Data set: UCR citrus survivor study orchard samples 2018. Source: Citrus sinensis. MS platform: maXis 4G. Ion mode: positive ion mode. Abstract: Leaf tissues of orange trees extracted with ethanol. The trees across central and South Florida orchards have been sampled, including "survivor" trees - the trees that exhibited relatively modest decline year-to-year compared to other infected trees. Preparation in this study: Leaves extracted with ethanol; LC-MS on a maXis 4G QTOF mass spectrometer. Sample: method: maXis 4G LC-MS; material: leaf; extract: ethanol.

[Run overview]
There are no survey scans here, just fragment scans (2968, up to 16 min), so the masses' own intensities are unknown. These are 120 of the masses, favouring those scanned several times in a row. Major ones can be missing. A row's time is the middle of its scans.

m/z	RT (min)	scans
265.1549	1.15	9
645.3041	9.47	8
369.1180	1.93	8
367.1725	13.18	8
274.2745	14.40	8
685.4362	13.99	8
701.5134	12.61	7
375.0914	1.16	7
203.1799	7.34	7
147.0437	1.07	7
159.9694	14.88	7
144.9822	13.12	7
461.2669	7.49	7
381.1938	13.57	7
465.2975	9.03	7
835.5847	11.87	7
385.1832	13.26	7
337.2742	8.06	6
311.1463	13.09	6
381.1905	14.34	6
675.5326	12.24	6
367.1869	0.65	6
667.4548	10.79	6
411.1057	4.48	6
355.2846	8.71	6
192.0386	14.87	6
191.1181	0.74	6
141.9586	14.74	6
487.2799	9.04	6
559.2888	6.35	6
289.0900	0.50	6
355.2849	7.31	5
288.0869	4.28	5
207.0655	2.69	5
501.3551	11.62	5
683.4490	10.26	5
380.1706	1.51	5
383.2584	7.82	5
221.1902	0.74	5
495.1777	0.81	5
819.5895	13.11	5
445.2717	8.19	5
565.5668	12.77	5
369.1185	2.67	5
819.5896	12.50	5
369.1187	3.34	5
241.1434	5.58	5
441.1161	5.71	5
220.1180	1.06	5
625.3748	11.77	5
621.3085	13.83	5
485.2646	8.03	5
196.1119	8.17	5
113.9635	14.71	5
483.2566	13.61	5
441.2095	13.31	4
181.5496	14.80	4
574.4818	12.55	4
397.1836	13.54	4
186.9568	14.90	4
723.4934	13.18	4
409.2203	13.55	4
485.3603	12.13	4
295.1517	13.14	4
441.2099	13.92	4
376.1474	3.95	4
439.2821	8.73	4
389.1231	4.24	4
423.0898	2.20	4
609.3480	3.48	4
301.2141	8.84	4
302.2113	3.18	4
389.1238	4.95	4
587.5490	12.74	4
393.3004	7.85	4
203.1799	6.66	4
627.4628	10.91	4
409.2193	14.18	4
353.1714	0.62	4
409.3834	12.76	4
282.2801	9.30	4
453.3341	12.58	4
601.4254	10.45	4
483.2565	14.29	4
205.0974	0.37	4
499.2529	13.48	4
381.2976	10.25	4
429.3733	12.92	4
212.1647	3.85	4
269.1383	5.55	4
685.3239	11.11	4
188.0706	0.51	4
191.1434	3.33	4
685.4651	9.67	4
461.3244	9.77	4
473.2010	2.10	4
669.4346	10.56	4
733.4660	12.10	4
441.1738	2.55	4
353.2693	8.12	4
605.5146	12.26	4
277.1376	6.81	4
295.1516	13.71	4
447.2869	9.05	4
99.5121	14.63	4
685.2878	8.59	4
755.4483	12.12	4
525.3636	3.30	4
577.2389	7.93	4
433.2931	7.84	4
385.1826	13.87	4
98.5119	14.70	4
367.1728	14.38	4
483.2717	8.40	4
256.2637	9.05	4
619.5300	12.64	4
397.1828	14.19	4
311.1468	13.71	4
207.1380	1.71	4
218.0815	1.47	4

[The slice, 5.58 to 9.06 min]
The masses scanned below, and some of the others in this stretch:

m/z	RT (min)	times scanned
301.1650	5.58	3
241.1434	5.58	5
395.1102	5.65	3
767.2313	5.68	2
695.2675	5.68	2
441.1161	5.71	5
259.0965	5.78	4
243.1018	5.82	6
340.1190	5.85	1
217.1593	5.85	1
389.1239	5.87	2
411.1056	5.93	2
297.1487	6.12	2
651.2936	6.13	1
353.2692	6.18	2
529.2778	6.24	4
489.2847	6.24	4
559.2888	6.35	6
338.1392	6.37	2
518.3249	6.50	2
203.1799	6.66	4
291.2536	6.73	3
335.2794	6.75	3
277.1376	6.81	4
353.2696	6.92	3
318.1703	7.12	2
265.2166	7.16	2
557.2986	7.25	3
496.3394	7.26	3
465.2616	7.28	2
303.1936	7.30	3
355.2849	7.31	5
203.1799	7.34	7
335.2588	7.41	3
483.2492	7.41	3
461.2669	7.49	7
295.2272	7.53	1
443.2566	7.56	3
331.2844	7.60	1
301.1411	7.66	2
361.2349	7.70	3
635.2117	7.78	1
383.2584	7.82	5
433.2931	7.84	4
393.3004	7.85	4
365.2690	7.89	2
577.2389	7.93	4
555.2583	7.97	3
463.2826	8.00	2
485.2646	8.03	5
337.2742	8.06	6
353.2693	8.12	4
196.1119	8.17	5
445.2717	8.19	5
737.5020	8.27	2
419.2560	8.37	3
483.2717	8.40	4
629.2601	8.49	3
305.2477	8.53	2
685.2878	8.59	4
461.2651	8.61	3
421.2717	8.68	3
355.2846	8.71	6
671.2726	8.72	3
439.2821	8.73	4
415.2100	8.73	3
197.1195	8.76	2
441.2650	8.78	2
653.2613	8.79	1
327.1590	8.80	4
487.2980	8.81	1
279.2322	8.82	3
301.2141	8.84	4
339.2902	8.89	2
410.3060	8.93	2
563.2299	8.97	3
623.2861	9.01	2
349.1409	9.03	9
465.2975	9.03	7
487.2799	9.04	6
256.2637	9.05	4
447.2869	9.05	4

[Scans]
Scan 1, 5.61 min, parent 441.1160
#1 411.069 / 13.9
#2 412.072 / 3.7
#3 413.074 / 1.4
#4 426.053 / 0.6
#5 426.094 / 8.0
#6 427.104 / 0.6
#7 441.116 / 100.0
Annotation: Ion C21H22NaO9+, likely [M+Na]+ of C21H22O9; structure open. (p = 0.97). Likely class: Flavonoids.
Structure candidates for C21H22O9 [M+Na]+, most likely first: Natsudaidain, COc1ccc(-c2oc3c(OC)c(OC)c(OC)c(OC)c3c(=O)c2O)cc1OC (0.16) | Gardenin A, COc1cc(-c2cc(=O)c3c(O)c(OC)c(OC)c(OC)c3o2)cc(OC)c1OC (0.04) | COc1ccc(-c2oc3c(OC)c(OC)c(OC)c(O)c3c(=O)c2OC)cc1OC (0.04) | not listed (0.76)
Fragment ions: 411.069 = C19H16NaO9+ (C2H6 lost) | 426.094 = C20H19NaO9+• | 441.116 = C21H22NaO9+ (precursor)

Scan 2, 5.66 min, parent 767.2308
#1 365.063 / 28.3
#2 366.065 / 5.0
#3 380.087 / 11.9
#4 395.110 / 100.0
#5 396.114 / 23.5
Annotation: Composition C40H40NaO14+; not identified further. (p = 1.00). Likely class: Flavonoids.
Fragment ions: 365.063 = C18H14NaO7+ | 380.087 = C19H17NaO7+• | 395.110 = C20H20NaO7+

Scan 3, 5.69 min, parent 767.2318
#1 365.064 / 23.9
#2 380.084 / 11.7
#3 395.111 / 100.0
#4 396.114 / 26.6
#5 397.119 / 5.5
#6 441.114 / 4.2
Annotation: Composition C40H40NaO14+; not identified further. (p = 1.00) Likely class: Flavonoids.

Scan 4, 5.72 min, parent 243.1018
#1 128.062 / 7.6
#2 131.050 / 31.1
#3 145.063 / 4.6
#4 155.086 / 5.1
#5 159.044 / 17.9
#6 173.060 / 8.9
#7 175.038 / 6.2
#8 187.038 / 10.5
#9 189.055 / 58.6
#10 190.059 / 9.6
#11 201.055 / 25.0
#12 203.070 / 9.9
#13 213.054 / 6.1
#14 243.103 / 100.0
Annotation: Composition C15H15O3+; not identified further. (p = 1.00). Likely class: Coumarins and derivatives.
Fragment ions: 128.062 = C10H8+• | 131.050 = C9H7O+ (C6H8O2 lost) | 155.086 = C12H11+ (C3H4O3 lost) | 159.044 = C10H7O2+ (C5H8O lost) | 173.060 = C11H9O2+ (C4H6O lost) | 187.038 = C11H7O3+ (C4H8 lost) | 189.055 = C11H9O3+ (C4H6 lost) | 201.055 = C12H9O3+ (C3H6 lost) | 203.070 = C12H11O3+ (C3H4 lost) | 213.054 = C13H9O3+ (C2H6 lost) | 243.103 = C15H15O3+ (precursor)

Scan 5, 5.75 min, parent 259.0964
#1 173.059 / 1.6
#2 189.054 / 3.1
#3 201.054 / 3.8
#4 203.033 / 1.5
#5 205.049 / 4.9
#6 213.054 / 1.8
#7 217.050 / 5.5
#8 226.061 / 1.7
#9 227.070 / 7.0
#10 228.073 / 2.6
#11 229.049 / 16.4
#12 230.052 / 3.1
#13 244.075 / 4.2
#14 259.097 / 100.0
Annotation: Ion C15H15O4+, likely [M+H]+ of C15H14O4; structure open. (p = 0.91). Likely class: Coumarins and derivatives.
Structure candidates for C15H14O4 [M+H]+, most likely first: Xanthoxyletin, COc1c2c(cc3oc(=O)ccc13)OC(C)(C)C=C2 (0.24) | 5-Methoxyseselin, COc1cc2c(c3oc(=O)ccc13)C=CC(C)(C)O2 (0.07) | not listed (0.69)
Fragment ions: 173.059 = C11H9O2+ (C4H6O2 lost) | 189.054 = C11H9O3+ (C4H6O lost) | 201.054 = C12H9O3+ (C3H6O lost) | 203.033 = C11H7O4+ (C4H8 lost) | 205.049 = C11H9O4+ (C4H6 lost) | 213.054 = C13H9O3+ (C2H6O lost) | 217.050 = C12H9O4+ (C3H6 lost) | 227.070 = C14H11O3+ (CH4O lost) | 229.049 = C13H9O4+ (C2H6 lost) | 259.097 = C15H15O4+ (precursor)

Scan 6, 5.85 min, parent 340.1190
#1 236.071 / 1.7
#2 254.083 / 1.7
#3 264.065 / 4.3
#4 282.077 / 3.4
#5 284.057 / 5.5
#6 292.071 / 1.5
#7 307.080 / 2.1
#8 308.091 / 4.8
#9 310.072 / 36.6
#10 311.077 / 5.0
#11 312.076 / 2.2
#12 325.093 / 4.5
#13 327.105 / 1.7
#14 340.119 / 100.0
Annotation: Ion C19H18NO5+, likely [M+H]+ of C19H17NO5; structure open. (p = 0.96). Likely class: Quinolines and derivatives.
Structure candidates for C19H17NO5 [M+H]+, most likely first: COc1c(O)ccc2c(=O)c3c(O)cc4c(c3[nH]c12)C=CC(C)(C)O4 (0.20) | Citracridone III, Cn1c2c(O)c(O)ccc2c(=O)c2c(O)cc3c(c21)C=CC(C)(C)O3 (0.05) | not listed (0.75)
Fragment ions: 236.071 = C15H10NO2+ (C4H8O3 lost) | 264.065 = C16H10NO3+ (C3H8O2 lost) | 282.077 = C16H12NO4+ (C3H6O lost) | 284.057 = C15H10NO5+ (C4H8 lost) | 308.091 = C18H14NO4+ (CH4O lost) | 310.072 = C17H12NO5+ (C2H6 lost) | 325.093 = C18H15NO5+• | 340.119 = C19H18NO5+ (precursor)

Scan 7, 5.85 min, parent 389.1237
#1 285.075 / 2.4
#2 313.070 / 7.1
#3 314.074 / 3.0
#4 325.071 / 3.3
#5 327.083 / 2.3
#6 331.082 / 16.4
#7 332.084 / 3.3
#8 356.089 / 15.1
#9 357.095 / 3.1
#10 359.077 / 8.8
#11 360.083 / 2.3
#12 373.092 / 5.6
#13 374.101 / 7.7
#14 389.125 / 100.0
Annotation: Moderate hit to Artemetin, COc1ccc(-c2oc3cc(OC)c(OC)c(O)c3c(=O)c2OC)cc1OC; C20H20O8 as [M+H]+. The formula is firmer than the structure.
Fragment ions: 285.075 = C16H13O5+ (C4H8O3 lost) | 313.070 = C17H13O6+ (C3H8O2 lost) | 325.071 = C18H13O6+ | 331.082 = C17H15O7+ (C3H6O lost) | 356.089 = C19H16O7+• | 359.077 = C18H15O8+ (C2H6 lost) | 373.092 = C19H17O8+ (CH4 lost) | 374.101 = C19H18O8+• | 389.125 = C20H21O8+ (precursor)

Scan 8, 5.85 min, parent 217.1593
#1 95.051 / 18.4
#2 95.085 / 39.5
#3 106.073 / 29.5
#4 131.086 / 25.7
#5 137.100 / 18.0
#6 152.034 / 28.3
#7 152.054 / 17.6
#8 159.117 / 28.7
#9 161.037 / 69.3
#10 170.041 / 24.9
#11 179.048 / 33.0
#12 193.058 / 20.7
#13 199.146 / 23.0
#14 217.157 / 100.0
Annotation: Low-mass fragments fit 159.117 C12H15+, 131.086 C10H11+, 95.085 C7H11+. Formula: undetermined. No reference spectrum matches.

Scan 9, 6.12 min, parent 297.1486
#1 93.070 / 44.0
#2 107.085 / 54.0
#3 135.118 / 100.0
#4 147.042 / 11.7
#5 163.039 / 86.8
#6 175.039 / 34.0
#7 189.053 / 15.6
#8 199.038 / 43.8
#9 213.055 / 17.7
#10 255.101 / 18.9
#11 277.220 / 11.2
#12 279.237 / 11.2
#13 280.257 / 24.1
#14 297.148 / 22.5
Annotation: Composition C19H21O3+; not identified further. (p = 1.00).
Fragment ions: 93.070 = C7H9+ | 107.085 = C8H11+ (C11H10O3 lost) | 135.118 = C10H15+ (C9H6O3 lost) | 163.039 = C9H7O3+ (C10H14 lost) | 175.039 = C10H7O3+ (C9H14 lost) | 199.038 = C12H7O3+ (C7H14 lost) | 213.055 = C13H9O3+ (C6H12 lost) | 255.101 = C16H15O3+ (C3H6 lost)

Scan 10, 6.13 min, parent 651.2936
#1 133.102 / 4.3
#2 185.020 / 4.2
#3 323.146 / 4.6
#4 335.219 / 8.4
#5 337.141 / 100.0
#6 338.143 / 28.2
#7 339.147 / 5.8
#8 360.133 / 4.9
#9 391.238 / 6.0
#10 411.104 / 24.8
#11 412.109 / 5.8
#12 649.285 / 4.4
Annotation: Best ion formula, uncertain: C38H44NaO8+. (p = 0.51).
Fragment ions: 133.102 = C10H13+ | 323.146 = C15H24NaO6+ | 335.219 = C18H32NaO4+ | 337.141 = C19H22NaO4+ | 411.104 = C20H20NaO8+

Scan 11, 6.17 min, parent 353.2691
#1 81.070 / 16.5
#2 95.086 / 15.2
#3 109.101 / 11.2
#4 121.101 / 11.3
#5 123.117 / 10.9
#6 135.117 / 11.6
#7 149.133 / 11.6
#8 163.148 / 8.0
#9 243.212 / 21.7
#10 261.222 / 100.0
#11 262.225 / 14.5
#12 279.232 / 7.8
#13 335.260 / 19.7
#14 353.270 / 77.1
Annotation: Composition C21H37O4+; not identified further. (p = 1.00).
Fragment ions: 81.070 = C6H9+ | 95.086 = C7H11+ | 109.101 = C8H13+ | 121.101 = C9H13+ | 123.117 = C9H15+ | 135.117 = C10H15+ | 149.133 = C11H17+ | 163.148 = C12H19+ (C9H18O4 lost) | 243.212 = C18H27+ | 261.222 = C18H29O+ (C3H8O3 lost) | 279.232 = C18H31O2+ (C3H6O2 lost) | 335.260 = C21H35O3+ (H2O lost) | 353.270 = C21H37O4+ (precursor)

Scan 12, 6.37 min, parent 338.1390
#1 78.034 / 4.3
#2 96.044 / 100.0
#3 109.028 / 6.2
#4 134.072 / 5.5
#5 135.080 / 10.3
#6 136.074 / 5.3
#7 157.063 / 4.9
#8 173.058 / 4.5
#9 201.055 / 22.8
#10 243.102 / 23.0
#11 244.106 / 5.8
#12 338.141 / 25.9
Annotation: Composition C20H20NO4+; not identified further. (p = 0.97). Likely class: Benzene and substituted derivatives.
Fragment ions: 78.034 = C5H4N+ | 96.044 = C5H6NO+ | 109.028 = C6H5O2+ | 135.080 = C9H11O+ | 201.055 = C12H9O3+ (C8H11NO lost) | 243.102 = C15H15O3+ (C5H5NO lost) | 338.141 = C20H20NO4+ (precursor)

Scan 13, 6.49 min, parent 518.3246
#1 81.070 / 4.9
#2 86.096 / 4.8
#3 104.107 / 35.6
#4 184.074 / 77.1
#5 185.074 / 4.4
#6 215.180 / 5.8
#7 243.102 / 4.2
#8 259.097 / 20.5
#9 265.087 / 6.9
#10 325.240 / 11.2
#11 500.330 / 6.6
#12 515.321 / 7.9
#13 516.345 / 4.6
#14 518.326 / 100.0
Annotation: [M+H]+ of LPC 18:3, C26H48NO7P (rule-based lipid annotation).
Fragment ions: 81.070 = C6H9+ | 86.096 = C5H12N+ | 104.107 = C5H14NO+ | 184.074 = C5H15NO4P+ | 215.180 = C16H23+ | 243.102 = C15H15O3+ | 259.097 = C15H15O4+ | 518.326 = C26H49NO7P+ (precursor)

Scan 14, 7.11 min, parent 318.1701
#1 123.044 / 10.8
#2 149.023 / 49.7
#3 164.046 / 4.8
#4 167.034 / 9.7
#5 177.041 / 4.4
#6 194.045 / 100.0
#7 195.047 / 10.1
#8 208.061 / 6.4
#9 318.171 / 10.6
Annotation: Composition C18H24NO4+; not identified further. (p = 1.00).
Fragment ions: 123.044 = C7H7O2+ (C11H17NO2 lost) | 149.023 = C8H5O3+ (C10H19NO lost) | 167.034 = C8H7O4+ (C10H17N lost) | 194.045 = C9H8NO4+ (C9H16 lost) | 208.061 = C10H10NO4+ (C8H14 lost) | 318.171 = C18H24NO4+ (precursor)

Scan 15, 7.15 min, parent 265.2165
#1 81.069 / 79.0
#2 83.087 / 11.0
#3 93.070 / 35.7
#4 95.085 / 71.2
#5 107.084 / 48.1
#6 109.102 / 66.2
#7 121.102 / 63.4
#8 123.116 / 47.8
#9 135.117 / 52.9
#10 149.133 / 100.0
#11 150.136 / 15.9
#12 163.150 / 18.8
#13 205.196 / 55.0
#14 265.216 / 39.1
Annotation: Composition C17H29O2+; not identified further. (p = 0.99).
Fragment ions: 81.069 = C6H9+ (C11H20O2 lost) | 93.070 = C7H9+ (C10H20O2 lost) | 95.085 = C7H11+ (C10H18O2 lost) | 109.102 = C8H13+ (C9H16O2 lost) | 123.116 = C9H15+ (C8H14O2 lost) | 135.117 = C10H15+ (C7H14O2 lost) | 149.133 = C11H17+ (C6H12O2 lost) | 205.196 = C15H25+ (C2H4O2 lost) | 265.216 = C17H29O2+ (precursor)

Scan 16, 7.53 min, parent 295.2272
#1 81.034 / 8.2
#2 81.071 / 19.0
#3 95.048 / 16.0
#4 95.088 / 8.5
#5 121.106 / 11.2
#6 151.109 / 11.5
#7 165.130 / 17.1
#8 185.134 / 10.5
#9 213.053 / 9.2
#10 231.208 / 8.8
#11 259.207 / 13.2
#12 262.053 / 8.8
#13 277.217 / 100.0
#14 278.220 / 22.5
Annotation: Composition C18H31O3+; not identified further. (p = 1.00).
Fragment ions: 81.034 = C5H5O+ | 81.071 = C6H9+ | 95.048 = C6H7O+ | 259.207 = C18H27O+ (2 H2O lost) | 277.217 = C18H29O2+ (H2O lost)

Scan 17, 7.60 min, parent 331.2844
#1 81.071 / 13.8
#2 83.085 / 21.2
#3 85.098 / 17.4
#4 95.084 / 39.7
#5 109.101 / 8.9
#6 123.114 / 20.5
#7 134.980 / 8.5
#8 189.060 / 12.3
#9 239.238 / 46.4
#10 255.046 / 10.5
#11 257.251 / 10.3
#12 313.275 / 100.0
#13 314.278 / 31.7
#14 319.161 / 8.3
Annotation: Composition C19H39O4+; not identified further. (p = 1.00).
Fragment ions: 83.085 = C6H11+ | 109.101 = C8H13+ | 239.238 = C16H31O+ (C3H8O3 lost) | 313.275 = C19H37O3+ (H2O lost)

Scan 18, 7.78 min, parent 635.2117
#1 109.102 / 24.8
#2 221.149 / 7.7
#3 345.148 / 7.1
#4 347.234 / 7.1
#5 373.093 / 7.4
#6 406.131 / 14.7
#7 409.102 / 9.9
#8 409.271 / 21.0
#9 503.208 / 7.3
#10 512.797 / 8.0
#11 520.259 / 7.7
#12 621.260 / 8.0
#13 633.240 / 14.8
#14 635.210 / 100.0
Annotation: Low-mass fragments fit 109.102 C8H13+. Formula: undetermined. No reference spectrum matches.

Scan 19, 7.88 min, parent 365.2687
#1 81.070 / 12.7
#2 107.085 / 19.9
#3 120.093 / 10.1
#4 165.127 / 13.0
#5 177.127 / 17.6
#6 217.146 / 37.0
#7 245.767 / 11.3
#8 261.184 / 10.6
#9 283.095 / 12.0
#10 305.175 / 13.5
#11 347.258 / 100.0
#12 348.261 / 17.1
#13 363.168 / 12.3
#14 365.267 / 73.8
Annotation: Composition C22H37O4+; not identified further. (p = 0.97).
Fragment ions: 81.070 = C6H9+ | 107.085 = C8H11+ | 120.093 = C9H12+• | 165.127 = C11H17O+ | 177.127 = C12H17O+ (C10H20O3 lost) | 261.184 = C17H25O2+ (C5H12O2 lost) | 347.258 = C22H35O3+ (H2O lost) | 365.267 = C22H37O4+ (precursor)

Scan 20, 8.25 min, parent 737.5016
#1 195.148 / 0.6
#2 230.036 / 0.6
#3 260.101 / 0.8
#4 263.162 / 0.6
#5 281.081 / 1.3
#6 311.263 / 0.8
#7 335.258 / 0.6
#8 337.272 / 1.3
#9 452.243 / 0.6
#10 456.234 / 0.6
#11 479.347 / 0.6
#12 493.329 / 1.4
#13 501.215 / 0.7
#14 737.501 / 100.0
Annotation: Best ion formula, uncertain: C36H74NaO13+. Another ion of the same compound would help confirm this.

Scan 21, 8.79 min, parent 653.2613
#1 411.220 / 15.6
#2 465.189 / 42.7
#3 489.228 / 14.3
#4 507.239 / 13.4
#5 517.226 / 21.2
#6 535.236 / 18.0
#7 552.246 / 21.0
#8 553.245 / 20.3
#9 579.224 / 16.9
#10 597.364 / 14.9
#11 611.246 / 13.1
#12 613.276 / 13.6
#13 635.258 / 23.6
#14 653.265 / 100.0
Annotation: Best ion formula, uncertain: C36H37N4O8+. (p = 0.58).
Structure candidates for C36H36N4O8 [M+H]+, most likely first: C=Cc1c(C)c2cc3nc(cc4[nH]c(cc5nc(cc1[nH]2)C(C)=C5CCC(=O)O)c(CC(=O)O)c4CCC(=O)O)C(CCC(=O)O)=C3C (0.31) | CCOC(=O)N1C=CC(=C2C(=C3C=CN(C(=O)OCC)C=C3)C(=C3C=CN(C(=O)OCC)C=C3)C2=C2C=CN(C(=O)OCC)C=C2)C=C1 (0.05) | not listed (0.64)
Fragment ions: 465.189 = C27H29O7+ (C9H8N4O lost) | 517.226 = C32H29N4O3+ (C4H8O5 lost) | 553.245 = C32H33N4O5+ (C4H4O3 lost) | 579.224 = C33H31N4O6+ (C3H6O2 lost) | 653.265 = C36H37N4O8+ (precursor)

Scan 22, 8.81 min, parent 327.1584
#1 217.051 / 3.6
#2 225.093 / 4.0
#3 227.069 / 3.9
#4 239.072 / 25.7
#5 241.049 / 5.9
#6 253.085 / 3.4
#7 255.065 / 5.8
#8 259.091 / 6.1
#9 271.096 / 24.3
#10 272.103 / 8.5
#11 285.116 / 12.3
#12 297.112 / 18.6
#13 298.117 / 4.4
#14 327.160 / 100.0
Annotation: Composition C20H23O4+; not identified further. This scan alone may not settle the call.

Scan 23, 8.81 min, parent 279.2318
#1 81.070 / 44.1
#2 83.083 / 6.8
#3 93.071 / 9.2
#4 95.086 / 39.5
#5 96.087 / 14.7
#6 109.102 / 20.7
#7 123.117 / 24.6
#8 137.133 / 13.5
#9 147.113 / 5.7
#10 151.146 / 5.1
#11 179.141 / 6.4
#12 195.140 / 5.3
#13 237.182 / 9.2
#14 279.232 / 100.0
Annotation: Ion C18H31O2+, likely [M+H]+ of C18H30O2; structure open. This scan alone may not settle the call. (p = 0.72).
Fragment ions: 81.070 = C6H9+ (C12H22O2 lost) | 93.071 = C7H9+ (C11H22O2 lost) | 95.086 = C7H11+ (C11H20O2 lost) | 109.102 = C8H13+ (C10H18O2 lost) | 123.117 = C9H15+ (C9H16O2 lost) | 137.133 = C10H17+ (C8H14O2 lost) | 279.232 = C18H31O2+ (precursor)

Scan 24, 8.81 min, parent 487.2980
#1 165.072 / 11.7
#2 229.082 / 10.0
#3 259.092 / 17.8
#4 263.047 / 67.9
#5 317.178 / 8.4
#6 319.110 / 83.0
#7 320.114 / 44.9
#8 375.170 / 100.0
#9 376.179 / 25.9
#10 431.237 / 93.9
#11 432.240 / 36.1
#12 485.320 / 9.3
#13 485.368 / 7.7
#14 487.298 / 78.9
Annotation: Tentatively CC(C)(C)c1cc2c(c(C(C)(C)C)c1)OP(=O)(O)Oc1c(cc(C(C)(C)C)cc1C(C)(C)C)C2 (C29H43O4P, [M+H]+). (p = 0.53). Likely class: Organic phosphoric acids and derivatives.
Structure candidates for C29H43O4P [M+H]+, most likely first: CC(C)(C)c1cc2c(c(C(C)(C)C)c1)OP(=O)(O)Oc1c(cc(C(C)(C)C)cc1C(C)(C)C)C2 (0.53) | COP1(=O)Oc2c(cc(C(C)(C)C)cc2C(C)(C)C)-c2cc(C(C)(C)C)cc(C(C)(C)C)c2O1 (0.03) | CC(C)(C)c1cc(C(C)(C)C)c2cc1Cc1cc(c(C(C)(C)C)cc1C(C)(C)C)OP(=O)(O)O2 (0.03) | not listed (0.41)
Fragment ions: 263.047 = C13H12O4P+ | 319.110 = C17H20O4P+ (C12H24 lost) | 375.170 = C21H28O4P+ (C8H16 lost) | 376.179 = C21H29O4P+• | 431.237 = C25H36O4P+ (C4H8 lost) | 487.298 = C29H44O4P+ (precursor)

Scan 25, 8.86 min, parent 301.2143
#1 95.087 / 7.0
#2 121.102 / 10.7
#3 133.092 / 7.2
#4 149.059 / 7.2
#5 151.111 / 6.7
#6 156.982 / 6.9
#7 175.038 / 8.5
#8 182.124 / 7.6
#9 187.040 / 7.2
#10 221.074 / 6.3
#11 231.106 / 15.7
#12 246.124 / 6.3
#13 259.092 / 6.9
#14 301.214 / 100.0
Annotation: Appears at about the same time as scan 23, and the two masses fit one molecule, C18H30O2, as [M+H]+ there and [M+Na]+ here. The ion is then C18H30NaO2+.

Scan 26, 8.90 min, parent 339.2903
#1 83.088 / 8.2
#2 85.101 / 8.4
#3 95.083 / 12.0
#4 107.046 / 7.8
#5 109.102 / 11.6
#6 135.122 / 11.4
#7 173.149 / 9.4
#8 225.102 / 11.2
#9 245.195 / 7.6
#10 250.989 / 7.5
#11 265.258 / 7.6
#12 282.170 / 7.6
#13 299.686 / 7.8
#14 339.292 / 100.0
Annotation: Composition C21H39O3+; not identified further. This scan alone may not settle the call.

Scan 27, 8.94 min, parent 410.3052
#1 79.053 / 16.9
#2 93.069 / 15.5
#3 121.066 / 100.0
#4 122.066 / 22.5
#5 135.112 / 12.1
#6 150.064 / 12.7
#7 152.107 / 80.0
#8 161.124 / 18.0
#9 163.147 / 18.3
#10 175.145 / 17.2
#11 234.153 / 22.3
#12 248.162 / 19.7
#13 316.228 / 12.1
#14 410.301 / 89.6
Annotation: Formula: undetermined. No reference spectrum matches.

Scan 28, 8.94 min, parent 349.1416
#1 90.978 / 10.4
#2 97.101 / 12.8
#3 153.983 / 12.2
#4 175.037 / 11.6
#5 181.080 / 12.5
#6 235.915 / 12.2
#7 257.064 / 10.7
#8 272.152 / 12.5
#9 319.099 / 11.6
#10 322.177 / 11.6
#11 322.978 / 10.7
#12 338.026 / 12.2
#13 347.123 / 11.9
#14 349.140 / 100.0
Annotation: Composition C20H22NaO4+; not identified further. Another ion of the same compound would help confirm this.

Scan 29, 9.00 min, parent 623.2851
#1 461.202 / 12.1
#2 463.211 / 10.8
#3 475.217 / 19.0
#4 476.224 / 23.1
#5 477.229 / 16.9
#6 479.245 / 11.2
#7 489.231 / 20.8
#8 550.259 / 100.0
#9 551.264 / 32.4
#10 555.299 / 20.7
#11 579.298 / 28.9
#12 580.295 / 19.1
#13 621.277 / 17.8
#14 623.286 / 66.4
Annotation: Neutral losses: CO2 to 579.298, C6H10O4 to 477.229. Formula: undetermined. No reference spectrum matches.

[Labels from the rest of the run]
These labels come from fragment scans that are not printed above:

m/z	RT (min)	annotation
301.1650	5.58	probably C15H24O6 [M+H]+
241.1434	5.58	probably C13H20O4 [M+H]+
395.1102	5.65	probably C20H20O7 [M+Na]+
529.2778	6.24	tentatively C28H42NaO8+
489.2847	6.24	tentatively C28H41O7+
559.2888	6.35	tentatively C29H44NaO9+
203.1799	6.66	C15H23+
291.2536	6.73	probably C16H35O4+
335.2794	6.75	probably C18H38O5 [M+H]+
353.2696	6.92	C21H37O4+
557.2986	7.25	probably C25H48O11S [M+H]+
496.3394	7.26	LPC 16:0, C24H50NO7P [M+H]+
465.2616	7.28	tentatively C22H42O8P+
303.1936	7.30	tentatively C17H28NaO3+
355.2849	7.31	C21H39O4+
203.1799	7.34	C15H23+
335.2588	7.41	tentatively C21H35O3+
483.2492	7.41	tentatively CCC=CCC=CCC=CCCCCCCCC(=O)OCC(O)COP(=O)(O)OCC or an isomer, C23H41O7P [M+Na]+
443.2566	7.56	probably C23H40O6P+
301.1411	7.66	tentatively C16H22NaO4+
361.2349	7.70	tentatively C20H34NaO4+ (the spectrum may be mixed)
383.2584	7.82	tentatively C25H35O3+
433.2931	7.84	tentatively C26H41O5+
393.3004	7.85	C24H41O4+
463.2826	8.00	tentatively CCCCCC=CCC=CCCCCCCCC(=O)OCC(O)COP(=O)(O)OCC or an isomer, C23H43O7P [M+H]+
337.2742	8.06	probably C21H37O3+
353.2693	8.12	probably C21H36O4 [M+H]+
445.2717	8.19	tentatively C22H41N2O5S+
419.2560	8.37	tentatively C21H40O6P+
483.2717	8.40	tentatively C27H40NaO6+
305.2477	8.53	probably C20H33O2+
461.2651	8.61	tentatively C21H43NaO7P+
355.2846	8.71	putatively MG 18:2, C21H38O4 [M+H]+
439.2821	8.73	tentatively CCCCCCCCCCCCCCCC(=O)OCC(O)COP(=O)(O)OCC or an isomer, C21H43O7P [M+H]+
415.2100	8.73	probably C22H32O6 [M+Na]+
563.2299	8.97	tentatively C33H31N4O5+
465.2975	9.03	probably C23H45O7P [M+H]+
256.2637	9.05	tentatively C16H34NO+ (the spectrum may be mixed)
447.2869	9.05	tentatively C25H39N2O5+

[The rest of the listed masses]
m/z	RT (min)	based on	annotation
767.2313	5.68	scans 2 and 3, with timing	probably [2M+Na]+ of the molecule that gives 395.1102 (C20H20O7)
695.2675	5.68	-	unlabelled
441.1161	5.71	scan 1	probably C21H22O9 [M+Na]+
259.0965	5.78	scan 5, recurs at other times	probably C15H14O4 [M+H]+ (perhaps background, or a peak's tail)
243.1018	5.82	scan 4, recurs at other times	C15H15O3+ (perhaps background, or a peak's tail)
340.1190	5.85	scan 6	probably C19H17NO5 [M+H]+
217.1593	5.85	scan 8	unlabelled
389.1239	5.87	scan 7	tentatively Artemetin or an isomer, C20H20O8 [M+H]+
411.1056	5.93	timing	probably [M+Na]+ of the molecule that gives 389.1239 (tentatively Artemetin or an isomer)
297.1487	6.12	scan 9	C19H21O3+
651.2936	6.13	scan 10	tentatively C38H44NaO8+
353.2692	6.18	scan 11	C21H37O4+
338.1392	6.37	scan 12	C20H20NO4+
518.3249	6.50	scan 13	LPC 18:3, C26H48NO7P [M+H]+
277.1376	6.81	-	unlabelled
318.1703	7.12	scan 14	C18H24NO4+
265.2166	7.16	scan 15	C17H29O2+
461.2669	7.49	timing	probably [M+H]+ of the molecule that gives 483.2492 (tentatively CCC=CCC=CCC=CCCCCCCCC(=O)OCC(O)COP(=O)(O)OCC or an isomer)
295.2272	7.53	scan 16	C18H31O3+
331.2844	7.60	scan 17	C19H39O4+
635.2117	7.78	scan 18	unlabelled
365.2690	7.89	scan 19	C22H37O4+
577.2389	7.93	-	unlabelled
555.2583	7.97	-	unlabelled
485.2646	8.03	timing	probably [M+Na]+ of the molecule that gives 463.2826 (tentatively CCCCCC=CCC=CCCCCCCCC(=O)OCC(O)COP(=O)(O)OCC or an isomer)
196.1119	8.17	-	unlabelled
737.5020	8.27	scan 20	tentatively C36H74NaO13+
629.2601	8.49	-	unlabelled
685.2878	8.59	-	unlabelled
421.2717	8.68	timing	probably [M+H-H2O]+ of the molecule that gives 439.2821 (tentatively CCCCCCCCCCCCCCCC(=O)OCC(O)COP(=O)(O)OCC or an isomer)
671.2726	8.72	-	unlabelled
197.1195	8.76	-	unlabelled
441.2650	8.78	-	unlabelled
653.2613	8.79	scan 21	tentatively C36H37N4O8+
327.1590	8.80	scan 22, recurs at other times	probably C20H23O4+ (perhaps background, or a peak's tail)
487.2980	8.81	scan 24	tentatively CC(C)(C)c1cc2c(c(C(C)(C)C)c1)OP(=O)(O)Oc1c(cc(C(C)(C)C)cc1C(C)(C)C)C2, C29H43O4P [M+H]+, usually a lab contaminant
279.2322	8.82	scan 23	probably C18H30O2 [M+H]+
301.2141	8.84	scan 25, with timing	probably [M+Na]+ of the molecule that gives 279.2322 (C18H30O2)
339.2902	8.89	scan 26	probably C21H39O3+
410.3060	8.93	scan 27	unlabelled
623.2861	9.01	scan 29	unlabelled
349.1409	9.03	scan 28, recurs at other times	probably C20H22NaO4+ (perhaps background, or a peak's tail)
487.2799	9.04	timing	probably [M+Na]+ of the molecule that gives 465.2975 (C23H45O7P)

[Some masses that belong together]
- At 5.65 min, 2 masses probably come from one molecule, C20H20O7: 395.1102 [M+Na]+ and 767.2313 [2M+Na]+.
- At 5.87 min, 2 masses probably come from one molecule, tentatively Artemetin or an isomer (C20H20O8): 389.1239 [M+H]+ and 411.1056 [M+Na]+.
- At 7.41 min, 2 masses probably come from one molecule, tentatively CCC=CCC=CCC=CCCCCCCCC(=O)OCC(O)COP(=O)(O)OCC or an isomer (C23H41O7P): 483.2492 [M+Na]+ and 461.2669 [M+H]+.
- At 8.00 min, 2 masses probably come from one molecule, tentatively CCCCCC=CCC=CCCCCCCCC(=O)OCC(O)COP(=O)(O)OCC or an isomer (C23H43O7P): 463.2826 [M+H]+ and 485.2646 [M+Na]+.
- At 8.73 min, 2 masses probably come from one molecule, tentatively CCCCCCCCCCCCCCCC(=O)OCC(O)COP(=O)(O)OCC or an isomer (C21H43O7P): 439.2821 [M+H]+ and 421.2717 [M+H-H2O]+.
- At 8.82 min, 2 masses probably come from one molecule, C18H30O2: 279.2322 [M+H]+ and 301.2141 [M+Na]+.
- At 9.03 min, 2 masses probably come from one molecule, C23H45O7P: 465.2975 [M+H]+ and 487.2799 [M+Na]+.